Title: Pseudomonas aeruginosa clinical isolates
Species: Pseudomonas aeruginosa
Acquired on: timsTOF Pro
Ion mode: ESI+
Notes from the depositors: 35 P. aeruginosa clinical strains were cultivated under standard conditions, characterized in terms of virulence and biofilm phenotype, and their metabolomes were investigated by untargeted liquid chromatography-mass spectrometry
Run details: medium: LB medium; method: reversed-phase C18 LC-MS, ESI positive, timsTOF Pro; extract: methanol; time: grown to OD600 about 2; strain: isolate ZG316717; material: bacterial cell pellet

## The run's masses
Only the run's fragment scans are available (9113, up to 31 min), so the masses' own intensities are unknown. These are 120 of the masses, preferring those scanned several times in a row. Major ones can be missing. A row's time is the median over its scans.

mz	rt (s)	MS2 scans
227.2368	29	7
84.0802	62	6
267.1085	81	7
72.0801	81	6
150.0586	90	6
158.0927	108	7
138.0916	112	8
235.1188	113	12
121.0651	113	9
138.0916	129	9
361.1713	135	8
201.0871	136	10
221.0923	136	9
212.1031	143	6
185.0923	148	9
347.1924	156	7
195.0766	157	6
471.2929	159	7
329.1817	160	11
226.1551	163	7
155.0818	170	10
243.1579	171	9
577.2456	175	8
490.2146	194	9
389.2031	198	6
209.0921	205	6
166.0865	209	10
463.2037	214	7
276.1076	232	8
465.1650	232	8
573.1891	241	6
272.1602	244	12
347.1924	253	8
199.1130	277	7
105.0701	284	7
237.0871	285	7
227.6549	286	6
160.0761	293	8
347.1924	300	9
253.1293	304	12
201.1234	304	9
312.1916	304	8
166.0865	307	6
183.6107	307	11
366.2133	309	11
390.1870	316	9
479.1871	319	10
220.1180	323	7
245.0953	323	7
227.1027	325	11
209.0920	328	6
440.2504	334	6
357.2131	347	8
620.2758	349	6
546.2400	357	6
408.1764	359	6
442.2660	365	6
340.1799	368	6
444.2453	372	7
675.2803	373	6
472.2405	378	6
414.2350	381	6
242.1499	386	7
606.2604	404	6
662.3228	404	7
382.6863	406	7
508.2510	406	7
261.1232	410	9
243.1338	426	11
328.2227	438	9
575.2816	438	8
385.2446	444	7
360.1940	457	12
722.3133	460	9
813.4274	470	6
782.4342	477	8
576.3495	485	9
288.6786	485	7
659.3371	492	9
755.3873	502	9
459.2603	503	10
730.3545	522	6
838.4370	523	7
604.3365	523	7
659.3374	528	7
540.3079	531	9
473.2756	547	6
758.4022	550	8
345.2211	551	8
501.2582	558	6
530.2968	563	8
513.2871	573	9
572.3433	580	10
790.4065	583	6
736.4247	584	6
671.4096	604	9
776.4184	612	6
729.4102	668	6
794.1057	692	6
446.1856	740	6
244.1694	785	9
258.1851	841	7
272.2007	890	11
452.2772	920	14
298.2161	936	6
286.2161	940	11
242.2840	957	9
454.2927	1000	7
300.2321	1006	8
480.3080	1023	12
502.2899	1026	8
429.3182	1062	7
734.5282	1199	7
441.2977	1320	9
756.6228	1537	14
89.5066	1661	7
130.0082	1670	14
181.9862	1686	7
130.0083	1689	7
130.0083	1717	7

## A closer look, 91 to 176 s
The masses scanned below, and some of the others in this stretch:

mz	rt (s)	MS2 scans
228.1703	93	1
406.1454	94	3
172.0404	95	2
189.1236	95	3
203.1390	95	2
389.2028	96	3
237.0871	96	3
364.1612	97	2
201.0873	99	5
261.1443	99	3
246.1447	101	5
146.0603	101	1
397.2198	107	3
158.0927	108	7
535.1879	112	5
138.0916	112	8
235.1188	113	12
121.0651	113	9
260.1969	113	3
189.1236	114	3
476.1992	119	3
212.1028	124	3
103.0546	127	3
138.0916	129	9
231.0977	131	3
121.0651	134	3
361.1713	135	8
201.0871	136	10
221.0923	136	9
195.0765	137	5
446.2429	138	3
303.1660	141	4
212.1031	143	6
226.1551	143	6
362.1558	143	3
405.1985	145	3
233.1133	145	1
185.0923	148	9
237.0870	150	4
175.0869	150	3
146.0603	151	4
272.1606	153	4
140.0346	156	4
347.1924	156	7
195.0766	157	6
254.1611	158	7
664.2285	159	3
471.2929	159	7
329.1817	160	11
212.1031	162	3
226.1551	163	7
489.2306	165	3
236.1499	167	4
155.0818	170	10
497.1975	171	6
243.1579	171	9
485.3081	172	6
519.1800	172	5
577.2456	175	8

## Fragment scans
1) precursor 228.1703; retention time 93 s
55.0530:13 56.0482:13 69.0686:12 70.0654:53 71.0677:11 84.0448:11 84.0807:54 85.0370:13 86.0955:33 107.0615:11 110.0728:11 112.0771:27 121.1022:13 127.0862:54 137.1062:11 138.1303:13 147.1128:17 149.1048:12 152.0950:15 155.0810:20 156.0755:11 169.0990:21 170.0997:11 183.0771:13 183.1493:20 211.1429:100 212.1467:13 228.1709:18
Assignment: Ion formula probably C11H22N3O2+.

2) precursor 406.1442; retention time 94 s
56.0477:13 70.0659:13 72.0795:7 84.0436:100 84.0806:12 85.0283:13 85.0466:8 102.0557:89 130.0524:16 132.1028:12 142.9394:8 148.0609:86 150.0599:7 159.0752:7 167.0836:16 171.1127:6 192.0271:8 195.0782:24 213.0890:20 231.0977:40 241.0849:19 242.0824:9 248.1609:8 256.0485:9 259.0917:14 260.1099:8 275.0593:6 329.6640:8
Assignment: Likely formula C15H23N3O10 ([M+H]+, ion C15H24N3O10+). Confidence 0.95.
Fragment ions: 70.0659 = C4H8N+; 84.0436 = C4H6NO+; 84.0806 = C5H10N+; 85.0283 = C4H5O2+; 102.0557 = C4H8NO2+; 130.0524 = C8H6N2+•; 132.1028 = C6H14NO2+; 148.0609 = C5H10NO4+; 171.1127 = C8H15N2O2+; 195.0782 = C12H9N3+•; 213.0890 = C12H11N3O+•; 231.0977 = C9H15N2O5+; 241.0849 = C13H11N3O2+•; 242.0824 = C14H12NO3+; 259.0917 = C10H15N2O6+; 260.1099 = C6H18N3O8+
Possible structures for C15H23N3O10 [M+H]+ (probability): H-Glu-Glu-Glu-OH, NC(CCC(=O)O)C(=O)NC(CCC(=O)O)C(=O)NC(CCC(=O)O)C(=O)O: 49%; NC(CCC(=O)O)C(=O)OC(=O)CCC(N)C(=O)OC(=O)C(N)CCC(=O)O: 3%; other: 48%

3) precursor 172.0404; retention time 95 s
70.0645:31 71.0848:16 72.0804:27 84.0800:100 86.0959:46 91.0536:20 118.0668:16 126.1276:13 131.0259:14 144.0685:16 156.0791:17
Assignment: [M+Na]+ of C5H11NO2S, probably Methionine, CSCCC(N)C(=O)O. Another ion of the same compound would help confirm this. Confidence 0.86.
Fragment ions: 70.0645 = C4H8N+; 71.0848 = C5H11+; 72.0804 = C4H10N+ loss of CHNaO2S; 84.0800 = C5H10N+ loss of HNaO2S

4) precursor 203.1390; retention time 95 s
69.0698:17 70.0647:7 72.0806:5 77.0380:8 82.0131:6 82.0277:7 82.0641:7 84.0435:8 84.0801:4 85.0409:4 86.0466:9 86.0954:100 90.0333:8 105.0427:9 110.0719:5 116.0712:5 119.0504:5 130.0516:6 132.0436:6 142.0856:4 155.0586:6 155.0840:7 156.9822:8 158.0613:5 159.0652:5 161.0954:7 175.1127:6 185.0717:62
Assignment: Likely formula C9H18N2O3 ([M+H]+, ion C9H19N2O3+).

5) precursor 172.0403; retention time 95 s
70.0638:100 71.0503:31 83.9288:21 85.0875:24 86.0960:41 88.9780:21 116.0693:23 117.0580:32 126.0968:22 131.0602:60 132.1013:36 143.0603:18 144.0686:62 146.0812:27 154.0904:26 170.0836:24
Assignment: Ion formula C5H11NNaO2S+; adduct and structure open. Another ion of the same compound would help confirm this. Much of the strong signal is not assigned to this ion.

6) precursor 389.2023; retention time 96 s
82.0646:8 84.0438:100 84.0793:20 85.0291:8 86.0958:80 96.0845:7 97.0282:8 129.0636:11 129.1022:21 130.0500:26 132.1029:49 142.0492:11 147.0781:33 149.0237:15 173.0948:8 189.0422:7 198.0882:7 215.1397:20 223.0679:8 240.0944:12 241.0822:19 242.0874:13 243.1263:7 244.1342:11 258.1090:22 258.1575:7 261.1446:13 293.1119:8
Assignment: Likely formula C16H28N4O7 ([M+H]+, ion C16H29N4O7+). Confidence 0.83.
Fragment ions: 82.0646 = C5H8N+; 84.0438 = C4H6NO+; 85.0291 = C4H5O2+; 86.0958 = C5H12N+; 97.0282 = C5H5O2+; 129.1022 = C6H13N2O+; 130.0500 = C5H8NO3+; 132.1029 = C6H14NO2+; 142.0492 = C6H8NO3+; 149.0237 = C8H5O3+; 198.0882 = C8H12N3O3+; 215.1397 = C10H19N2O3+; 223.0679 = C5H11N4O6+; 241.0822 = C10H13N2O5+; 244.1342 = C15H18NO2+; 258.1090 = C10H16N3O5+; 261.1446 = C11H21N2O5+; 293.1119 = C14H17N2O5+
Possible structures for C16H28N4O7 [M+H]+ (probability): Leu-Glu-Gln, CC(C)CC(N)C(=O)NC(CCC(=O)O)C(=O)NC(CCC(N)=O)C(=O)O: 6%; Glu-Gln-Leu, CC(C)CC(NC(=O)C(CCC(N)=O)NC(=O)C(N)CCC(=O)O)C(=O)O: 6%; Gln-Leu-Glu, CC(C)CC(NC(=O)C(N)CCC(N)=O)C(=O)NC(CCC(=O)O)C(=O)O: 6%; Ile-Glu-Gln, CCC(C)C(N)C(=O)NC(CCC(=O)O)C(=O)NC(CCC(N)=O)C(=O)O: 5%; CCC(C)C(NC(=O)CCC(N)C(=O)NC(CCC(N)=O)C(=O)O)C(=O)O (in silico): 4%; other: 73%

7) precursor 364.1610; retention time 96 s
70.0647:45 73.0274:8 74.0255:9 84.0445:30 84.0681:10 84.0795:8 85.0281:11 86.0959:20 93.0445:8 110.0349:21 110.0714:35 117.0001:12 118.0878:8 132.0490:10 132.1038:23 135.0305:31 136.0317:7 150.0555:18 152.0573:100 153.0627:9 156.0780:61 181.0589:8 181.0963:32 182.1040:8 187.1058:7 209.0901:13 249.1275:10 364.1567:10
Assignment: Ion formula probably C16H22N5O5+. Confidence 0.69.
Fragment ions: 70.0647 = C4H8N+; 84.0445 = C4H6NO+; 85.0281 = C4H5O2+; 86.0959 = C5H12N+; 93.0445 = C5H5N2+; 110.0349 = C4H4N3O+; 110.0714 = C5H8N3+; 135.0305 = C5H3N4O+; 150.0555 = C8H8NO2+; 152.0573 = C5H6N5O+; 182.1040 = C7H12N5O+; 209.0901 = C8H11N5O2+•
Possible structures for C16H23N5O6 [M+H-H2O]+ (probability): NC(CCC(=O)O)C(=O)N1CCCC1C(=O)NC(Cc1cnc[nH]1)C(=O)O: 28%; other: 72%

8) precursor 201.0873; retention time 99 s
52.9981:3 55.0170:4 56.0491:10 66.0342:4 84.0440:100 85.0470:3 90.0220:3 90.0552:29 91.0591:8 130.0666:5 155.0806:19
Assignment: Likely formula C8H12N2O4 ([M+H]+, ion C8H13N2O4+). A better scan would help confirm this. Confidence 0.81.
Fragment ions: 56.0491 = C3H6N+; 84.0440 = C4H6NO+; 90.0552 = C3H8NO2+; 155.0806 = C7H11N2O2+ loss of CH2O2
Possible structures for C8H12N2O4 [M+H]+ (probability): 3-[(2S,5S)-5-methyl-3,6-dioxopiperazin-2-yl]propanoic acid, CC1NC(=O)C(CCC(=O)O)NC1=O: 10%; other: 90%

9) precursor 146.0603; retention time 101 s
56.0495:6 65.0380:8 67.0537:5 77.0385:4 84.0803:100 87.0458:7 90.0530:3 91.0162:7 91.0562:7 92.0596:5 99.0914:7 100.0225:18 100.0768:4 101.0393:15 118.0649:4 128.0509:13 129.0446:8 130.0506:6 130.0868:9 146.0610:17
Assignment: Ion formula C9H8NO+; adduct and structure open. A better scan would help confirm this. Much of the strong signal is not assigned to this ion.

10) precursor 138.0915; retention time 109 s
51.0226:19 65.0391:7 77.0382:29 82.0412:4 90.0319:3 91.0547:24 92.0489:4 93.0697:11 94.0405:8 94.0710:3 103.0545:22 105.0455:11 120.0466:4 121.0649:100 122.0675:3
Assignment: Neutral formula C8H11NO ([M+H]+); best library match Tyramine, SMILES NCCc1ccc(O)cc1. Alternative with the same formula: m-Tyramine (NCCc1cccc(O)c1).
Fragment ions: 77.0382 = C6H5+ loss of C2H7NO; 91.0547 = C7H7+ loss of CH5NO; 93.0697 = C7H9+ loss of CH3NO; 103.0545 = C8H7+ loss of H2O + NH3; 121.0649 = C8H9O+ loss of NH3

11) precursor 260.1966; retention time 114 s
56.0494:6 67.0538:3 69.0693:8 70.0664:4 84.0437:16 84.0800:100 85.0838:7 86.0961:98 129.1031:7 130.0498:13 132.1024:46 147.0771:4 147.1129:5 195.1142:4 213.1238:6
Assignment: Likely formula C12H25N3O3 ([M+H]+, ion C12H26N3O3+). Confidence 0.94.
Fragment ions: 56.0494 = C3H6N+; 69.0693 = C5H9+; 84.0437 = C4H6NO+; 84.0800 = C5H10N+; 86.0961 = C5H12N+; 129.1031 = C6H13N2O+; 130.0498 = C5H8NO3+; 132.1024 = C6H14NO2+; 147.0771 = C5H11N2O3+; 147.1129 = C6H15N2O2+

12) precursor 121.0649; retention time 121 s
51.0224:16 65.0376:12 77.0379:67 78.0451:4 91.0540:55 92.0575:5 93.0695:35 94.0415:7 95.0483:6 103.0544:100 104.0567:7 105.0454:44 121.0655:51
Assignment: Comes out with scan 10, and together they fit one molecule, C8H11NO, as [M+H]+ there and [M+H-NH3]+ here. That would make the ion C8H9O+.
Fragment ions: 51.0224 = C4H3+ loss of C4H6O; 77.0379 = C6H5+ loss of C2H4O; 91.0540 = C7H7+ loss of CH2O; 93.0695 = C7H9+ loss of CO; 95.0483 = C6H7O+ loss of C2H2; 103.0544 = C8H7+ loss of H2O; 121.0655 = C8H9O+ (precursor)

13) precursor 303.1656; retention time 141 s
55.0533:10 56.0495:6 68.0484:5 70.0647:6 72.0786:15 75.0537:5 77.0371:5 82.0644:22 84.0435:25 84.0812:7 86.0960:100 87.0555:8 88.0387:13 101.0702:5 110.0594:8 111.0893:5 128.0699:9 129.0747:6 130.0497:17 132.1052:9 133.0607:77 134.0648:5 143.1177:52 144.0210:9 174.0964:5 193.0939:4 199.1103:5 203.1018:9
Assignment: Likely formula C12H22N4O5 ([M+H]+, ion C12H23N4O5+). Confidence 0.94.
Fragment ions: 55.0533 = C4H7+; 56.0495 = C3H6N+; 70.0647 = C4H8N+; 82.0644 = C5H8N+; 84.0812 = C5H10N+; 86.0960 = C5H12N+; 87.0555 = C3H7N2O+; 88.0387 = C3H6NO2+; 101.0702 = C4H9N2O+; 110.0594 = C6H8NO+; 128.0699 = C6H10NO2+; 130.0497 = C5H8NO3+; 133.0607 = C4H9N2O3+; 143.1177 = C7H15N2O+; 193.0939 = C5H13N4O4+; 203.1018 = C8H15N2O4+
Possible structures for C12H22N4O5 [M+H]+ (probability): Gly-Leu-Asn, CC(C)CC(NC(=O)CN)C(=O)NC(CC(N)=O)C(=O)O: 11%; Gly-Ile-Asn, CCC(C)C(NC(=O)CN)C(=O)NC(CC(N)=O)C(=O)O: 4%; other: 85%

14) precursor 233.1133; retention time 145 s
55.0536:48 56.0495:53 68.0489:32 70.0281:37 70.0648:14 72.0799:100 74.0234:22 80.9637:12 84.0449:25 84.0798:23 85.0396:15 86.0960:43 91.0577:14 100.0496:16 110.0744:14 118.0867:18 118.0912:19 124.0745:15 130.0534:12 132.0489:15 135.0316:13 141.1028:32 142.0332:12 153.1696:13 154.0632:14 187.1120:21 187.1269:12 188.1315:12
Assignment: Ion formula C9H17N2O5+; adduct and structure open. Confidence 0.93.
Fragment ions: 55.0536 = C4H7+; 56.0495 = C3H6N+; 68.0489 = C4H6N+; 70.0281 = C3H4NO+; 70.0648 = C4H8N+; 72.0799 = C4H10N+; 74.0234 = C2H4NO2+; 84.0449 = C4H6NO+; 85.0396 = C3H5N2O+; 86.0960 = C5H12N+; 118.0867 = C5H12NO2+; 130.0534 = C8H6N2+•; 135.0316 = C7H5NO2+•; 141.1028 = C7H13N2O+ loss of C2H4O4; 154.0632 = C8H10O3+•

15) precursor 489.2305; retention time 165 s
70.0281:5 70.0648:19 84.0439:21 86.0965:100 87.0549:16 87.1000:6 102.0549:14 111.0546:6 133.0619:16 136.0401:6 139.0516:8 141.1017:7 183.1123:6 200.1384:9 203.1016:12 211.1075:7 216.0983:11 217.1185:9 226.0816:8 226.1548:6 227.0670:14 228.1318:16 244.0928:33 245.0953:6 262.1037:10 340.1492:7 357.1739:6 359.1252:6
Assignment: Likely formula C19H32N6O9 ([M+H]+, ion C19H33N6O9+). Confidence 0.97. Likely class: Polypeptides.
Fragment ions: 70.0281 = C3H4NO+; 70.0648 = C4H8N+; 84.0439 = C4H6NO+; 86.0965 = C5H12N+; 87.0549 = C3H7N2O+; 102.0549 = C4H8NO2+; 111.0546 = C5H7N2O+; 136.0401 = C7H6NO2+; 141.1017 = C7H13N2O+; 183.1123 = C9H15N2O2+; 211.1075 = C10H15N2O3+; 216.0983 = C8H14N3O4+; 217.1185 = C9H17N2O4+; 226.0816 = C9H12N3O4+; 226.1548 = C11H20N3O2+; 244.0928 = C9H14N3O5+; 262.1037 = C9H16N3O6+; 357.1739 = C10H25N6O8+
Possible structures for C19H32N6O9 [M+H]+ (probability): CC(C)CC(N)C(=O)NC(CC(N)=O)C(=O)NC(CCC(=O)O)C(=O)NC(CC(N)=O)C(=O)O (in silico): 9%; CCC(C)C(N)C(=O)NC(CC(N)=O)C(=O)NC(CCC(=O)O)C(=O)NC(CC(N)=O)C(=O)O (in silico): 4%; other: 87%

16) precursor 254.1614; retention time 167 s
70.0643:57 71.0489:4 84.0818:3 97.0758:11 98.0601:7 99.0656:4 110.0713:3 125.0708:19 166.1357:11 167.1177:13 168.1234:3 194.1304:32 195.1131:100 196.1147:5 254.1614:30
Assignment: Tentatively Verpacamide A, NC(N)=NCCCC1NC(=O)C2CCCN2C1=O or a related isomer (C11H19N5O2, [M+H]+). Confidence 0.52. Likely class: Carboxylic acids and derivatives.
Fragment ions: 70.0643 = C4H8N+; 71.0489 = C4H7O+; 97.0758 = C5H9N2+; 98.0601 = C5H8NO+; 125.0708 = C6H9N2O+; 167.1177 = C9H15N2O+ loss of C2H5N3O; 195.1131 = C10H15N2O2+ loss of CH5N3; 254.1614 = C11H20N5O2+ (precursor)

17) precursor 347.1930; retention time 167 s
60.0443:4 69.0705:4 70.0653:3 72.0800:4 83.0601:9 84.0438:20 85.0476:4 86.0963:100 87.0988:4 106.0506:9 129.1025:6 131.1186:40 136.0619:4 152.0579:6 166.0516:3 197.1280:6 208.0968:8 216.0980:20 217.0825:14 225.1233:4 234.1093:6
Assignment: Tentatively Ile-Gln-Ser, CCC(C)C(N)C(=O)NC(CCC(N)=O)C(=O)NC(CO)C(=O)O or a related isomer (C14H26N4O6, [M+H]+). Confidence 0.51.
Fragment ions: 60.0443 = C2H6NO+; 72.0800 = C4H10N+; 83.0601 = C4H7N2+; 84.0438 = C4H6NO+; 86.0963 = C5H12N+; 106.0506 = C3H8NO3+; 129.1025 = C6H13N2O+; 131.1186 = C6H15N2O+; 197.1280 = C10H17N2O2+; 208.0968 = C11H14NO3+; 216.0980 = C8H14N3O4+; 217.0825 = C8H13N2O5+; 225.1233 = C11H17N2O3+; 234.1093 = C8H16N3O5+
Possible structures for C14H26N4O6 [M+H]+ (probability): Ile-Gln-Ser, CCC(C)C(N)C(=O)NC(CCC(N)=O)C(=O)NC(CO)C(=O)O: 20%; Leu-Gln-Ser, CC(C)CC(N)C(=O)NC(CCC(N)=O)C(=O)NC(CO)C(=O)O: 12%; other: 68%

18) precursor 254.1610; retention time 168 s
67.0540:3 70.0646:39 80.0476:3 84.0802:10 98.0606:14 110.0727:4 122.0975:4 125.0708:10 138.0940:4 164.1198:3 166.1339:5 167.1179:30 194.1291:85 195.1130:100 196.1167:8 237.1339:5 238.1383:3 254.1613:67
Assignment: Tentatively Verpacamide A, NC(N)=NCCCC1NC(=O)C2CCCN2C1=O or a related isomer (C11H19N5O2, [M+H]+). Confidence 0.52. Likely class: Carboxylic acids and derivatives.
Fragment ions: 70.0646 = C4H8N+; 84.0802 = C5H10N+; 98.0606 = C5H8NO+; 125.0708 = C6H9N2O+; 166.1339 = C9H16N3+ loss of C2H4N2O2; 167.1179 = C9H15N2O+ loss of C2H5N3O; 194.1291 = C10H16N3O+ loss of CH4N2O; 195.1130 = C10H15N2O2+ loss of CH5N3; 237.1339 = C11H17N4O2+ loss of NH3; 254.1613 = C11H20N5O2+ (precursor)

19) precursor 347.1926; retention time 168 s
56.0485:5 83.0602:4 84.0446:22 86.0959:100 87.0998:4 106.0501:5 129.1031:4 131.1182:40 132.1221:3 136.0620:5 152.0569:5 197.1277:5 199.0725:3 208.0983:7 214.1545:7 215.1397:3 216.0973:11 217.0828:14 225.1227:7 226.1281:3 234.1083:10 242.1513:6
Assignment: Tentatively Leu-Gln-Ser, CC(C)CC(N)C(=O)NC(CCC(N)=O)C(=O)NC(CO)C(=O)O or a related isomer (C14H26N4O6, [M+H]+). Confidence 0.50.
Fragment ions: 56.0485 = C3H6N+; 84.0446 = C4H6NO+; 86.0959 = C5H12N+; 106.0501 = C3H8NO3+; 131.1182 = C6H15N2O+; 197.1277 = C10H17N2O2+; 214.1545 = C10H20N3O2+; 216.0973 = C8H14N3O4+; 217.0828 = C8H13N2O5+; 225.1227 = C11H17N2O3+; 234.1083 = C8H16N3O5+
Possible structures for C14H26N4O6 [M+H]+ (probability): Leu-Gln-Ser, CC(C)CC(N)C(=O)NC(CCC(N)=O)C(=O)NC(CO)C(=O)O: 36%; Ile-Gln-Ser, CCC(C)C(N)C(=O)NC(CCC(N)=O)C(=O)NC(CO)C(=O)O: 9%; other: 55%

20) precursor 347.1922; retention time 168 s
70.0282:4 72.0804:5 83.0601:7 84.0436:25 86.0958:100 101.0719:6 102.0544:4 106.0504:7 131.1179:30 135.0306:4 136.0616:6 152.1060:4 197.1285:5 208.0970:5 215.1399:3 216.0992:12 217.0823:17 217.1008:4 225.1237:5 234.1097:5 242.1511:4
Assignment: Tentatively Leu-Gln-Ser, CC(C)CC(N)C(=O)NC(CCC(N)=O)C(=O)NC(CO)C(=O)O or a related isomer (C14H26N4O6, [M+H]+). Confidence 0.50.
Fragment ions: 72.0804 = C4H10N+; 83.0601 = C4H7N2+; 84.0436 = C4H6NO+; 86.0958 = C5H12N+; 101.0719 = C4H9N2O+; 106.0504 = C3H8NO3+; 131.1179 = C6H15N2O+; 135.0306 = C5H3N4O+; 197.1285 = C10H17N2O2+; 208.0970 = C11H14NO3+; 217.0823 = C8H13N2O5+; 225.1237 = C11H17N2O3+
Possible structures for C14H26N4O6 [M+H]+ (probability): Leu-Gln-Ser, CC(C)CC(N)C(=O)NC(CCC(N)=O)C(=O)NC(CO)C(=O)O: 36%; Ile-Gln-Ser, CCC(C)C(N)C(=O)NC(CCC(N)=O)C(=O)NC(CO)C(=O)O: 9%; other: 55%

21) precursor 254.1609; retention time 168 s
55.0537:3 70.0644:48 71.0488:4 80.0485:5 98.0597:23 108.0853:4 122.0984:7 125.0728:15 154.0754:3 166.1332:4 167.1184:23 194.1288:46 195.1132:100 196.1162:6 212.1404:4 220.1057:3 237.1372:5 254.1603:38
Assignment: Tentatively Verpacamide A, NC(N)=NCCCC1NC(=O)C2CCCN2C1=O or a related isomer (C11H19N5O2, [M+H]+). Confidence 0.52. Likely class: Carboxylic acids and derivatives.
Fragment ions: 70.0644 = C4H8N+; 71.0488 = C4H7O+; 98.0597 = C5H8NO+; 167.1184 = C9H15N2O+ loss of C2H5N3O; 194.1288 = C10H16N3O+ loss of CH4N2O; 195.1132 = C10H15N2O2+ loss of CH5N3; 254.1603 = C11H20N5O2+ (precursor)

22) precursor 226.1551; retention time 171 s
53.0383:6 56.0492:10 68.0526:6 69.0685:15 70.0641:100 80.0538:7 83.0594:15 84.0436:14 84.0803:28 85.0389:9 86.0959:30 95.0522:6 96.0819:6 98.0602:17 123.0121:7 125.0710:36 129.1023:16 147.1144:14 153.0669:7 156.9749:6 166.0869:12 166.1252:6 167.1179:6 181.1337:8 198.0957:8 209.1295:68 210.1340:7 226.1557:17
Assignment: Ion formula probably C11H20N3O2+. Confidence 0.83.
Fragment ions: 53.0383 = C4H5+; 56.0492 = C3H6N+; 83.0594 = C4H7N2+; 84.0436 = C4H6NO+; 84.0803 = C5H10N+; 85.0389 = C3H5N2O+; 86.0959 = C5H12N+; 98.0602 = C5H8NO+; 125.0710 = C6H9N2O+; 129.1023 = C6H13N2O+ loss of C5H7NO; 153.0669 = C7H9N2O2+ loss of C4H11N; 166.0869 = C9H12NO2+ loss of C2H8N2; 167.1179 = C9H15N2O+ loss of C2H5NO; 181.1337 = C10H17N2O+ loss of CH3NO; 209.1295 = C11H17N2O2+ loss of NH3; 226.1557 = C11H20N3O2+ (precursor)

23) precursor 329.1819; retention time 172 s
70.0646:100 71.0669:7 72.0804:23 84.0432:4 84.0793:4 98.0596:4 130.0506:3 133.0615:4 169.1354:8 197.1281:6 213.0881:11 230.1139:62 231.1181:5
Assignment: Tentatively Val-Pro-Asn, CC(C)C(N)C(=O)N1CCCC1C(=O)NC(CC(N)=O)C(=O)O or a related isomer (C14H24N4O5, [M+H]+). Confidence 0.51.
Fragment ions: 70.0646 = C4H8N+; 72.0804 = C4H10N+; 98.0596 = C5H8NO+; 197.1281 = C10H17N2O2+; 213.0881 = C9H13N2O4+; 230.1139 = C9H16N3O4+ loss of C5H9NO

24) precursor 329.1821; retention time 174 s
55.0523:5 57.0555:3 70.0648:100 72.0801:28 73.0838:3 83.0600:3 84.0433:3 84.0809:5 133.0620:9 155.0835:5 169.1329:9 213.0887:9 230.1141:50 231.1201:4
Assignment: Tentatively Val-Pro-Asn, CC(C)C(N)C(=O)N1CCCC1C(=O)NC(CC(N)=O)C(=O)O or a related isomer (C14H24N4O5, [M+H]+). Confidence 0.51.
Fragment ions: 70.0648 = C4H8N+; 72.0801 = C4H10N+; 84.0809 = C5H10N+; 169.1329 = C9H17N2O+; 230.1141 = C9H16N3O4+ loss of C5H9NO

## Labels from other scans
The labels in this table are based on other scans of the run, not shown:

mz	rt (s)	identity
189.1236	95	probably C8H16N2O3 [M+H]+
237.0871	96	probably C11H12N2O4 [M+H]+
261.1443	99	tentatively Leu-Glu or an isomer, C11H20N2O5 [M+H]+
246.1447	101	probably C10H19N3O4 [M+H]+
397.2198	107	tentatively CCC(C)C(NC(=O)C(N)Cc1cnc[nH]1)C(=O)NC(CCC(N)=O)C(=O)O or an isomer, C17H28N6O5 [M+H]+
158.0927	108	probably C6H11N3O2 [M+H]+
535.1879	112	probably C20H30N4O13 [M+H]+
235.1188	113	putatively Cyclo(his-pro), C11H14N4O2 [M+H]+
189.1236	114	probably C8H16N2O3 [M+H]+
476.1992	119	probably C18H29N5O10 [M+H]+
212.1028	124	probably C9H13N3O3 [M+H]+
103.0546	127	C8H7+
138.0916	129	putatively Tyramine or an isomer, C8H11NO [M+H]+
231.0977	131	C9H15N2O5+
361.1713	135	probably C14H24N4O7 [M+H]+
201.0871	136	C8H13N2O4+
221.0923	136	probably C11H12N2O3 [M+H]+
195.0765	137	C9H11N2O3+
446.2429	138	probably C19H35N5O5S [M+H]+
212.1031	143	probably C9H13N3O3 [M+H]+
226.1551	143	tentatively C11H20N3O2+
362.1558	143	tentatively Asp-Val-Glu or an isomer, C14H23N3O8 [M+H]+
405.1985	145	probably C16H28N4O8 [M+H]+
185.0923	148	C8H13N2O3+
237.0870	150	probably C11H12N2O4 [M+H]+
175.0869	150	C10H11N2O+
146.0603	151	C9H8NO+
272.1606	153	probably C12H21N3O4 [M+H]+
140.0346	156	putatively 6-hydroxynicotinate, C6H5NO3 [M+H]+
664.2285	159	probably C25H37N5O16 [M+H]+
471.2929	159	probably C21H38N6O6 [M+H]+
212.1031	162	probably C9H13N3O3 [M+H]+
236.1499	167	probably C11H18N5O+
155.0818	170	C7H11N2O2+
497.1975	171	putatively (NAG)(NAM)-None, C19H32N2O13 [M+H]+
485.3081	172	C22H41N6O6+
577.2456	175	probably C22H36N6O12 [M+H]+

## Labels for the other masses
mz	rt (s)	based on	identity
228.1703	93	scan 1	tentatively C11H22N3O2+
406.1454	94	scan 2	probably C15H23N3O10 [M+H]+
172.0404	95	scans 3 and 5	likely Methionine, C5H11NO2S [M+Na]+
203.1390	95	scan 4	probably C9H18N2O3 [M+H]+
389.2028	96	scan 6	probably C16H28N4O7 [M+H]+
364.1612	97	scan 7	tentatively C16H22N5O5+
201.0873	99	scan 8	probably C8H12N2O4 [M+H]+
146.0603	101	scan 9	probably C9H8NO+ (the spectrum may be mixed)
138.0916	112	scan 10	putatively Tyramine or an isomer, C8H11NO [M+H]+
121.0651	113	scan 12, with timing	probably [M+H-NH3]+ of the molecule that gives 138.0916 (putatively Tyramine or an isomer)
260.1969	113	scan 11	probably C12H25N3O3 [M+H]+
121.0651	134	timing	probably [M+H-NH3]+ of the molecule that gives 138.0916 (putatively Tyramine or an isomer)
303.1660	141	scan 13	probably C12H22N4O5 [M+H]+
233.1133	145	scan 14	C9H17N2O5+
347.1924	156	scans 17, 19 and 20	tentatively Ile-Gln-Ser or an isomer, C14H26N4O6 [M+H]+
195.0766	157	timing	probably [M+H-NH3]+ of the molecule that gives 212.1031 (C9H13N3O3)
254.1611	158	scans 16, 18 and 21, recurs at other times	tentatively Verpacamide A or an isomer, C11H19N5O2 [M+H]+ (perhaps background, or a peak's tail)
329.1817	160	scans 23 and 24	tentatively Val-Pro-Asn or an isomer, C14H24N4O5 [M+H]+
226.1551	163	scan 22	tentatively C11H20N3O2+
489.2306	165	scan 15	probably C19H32N6O9 [M+H]+
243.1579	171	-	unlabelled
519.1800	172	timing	probably [M+Na]+ of the molecule that gives 497.1975 (putatively (NAG)(NAM)-None)

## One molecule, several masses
- At 112 s, 2 masses probably come from one molecule, putatively Tyramine or an isomer (C8H11NO): 138.0916 [M+H]+ and 121.0651 [M+H-NH3]+.
- At 129 s, 2 masses probably come from one molecule, putatively Tyramine or an isomer (C8H11NO): 138.0916 [M+H]+ and 121.0651 [M+H-NH3]+.
- At 162 s, 2 masses probably come from one molecule, C9H13N3O3: 212.1031 [M+H]+ and 195.0766 [M+H-NH3]+.
- At 171 s, 2 masses probably come from one molecule, putatively (NAG)(NAM)-None (C19H32N2O13): 497.1975 [M+H]+ and 519.1800 [M+Na]+.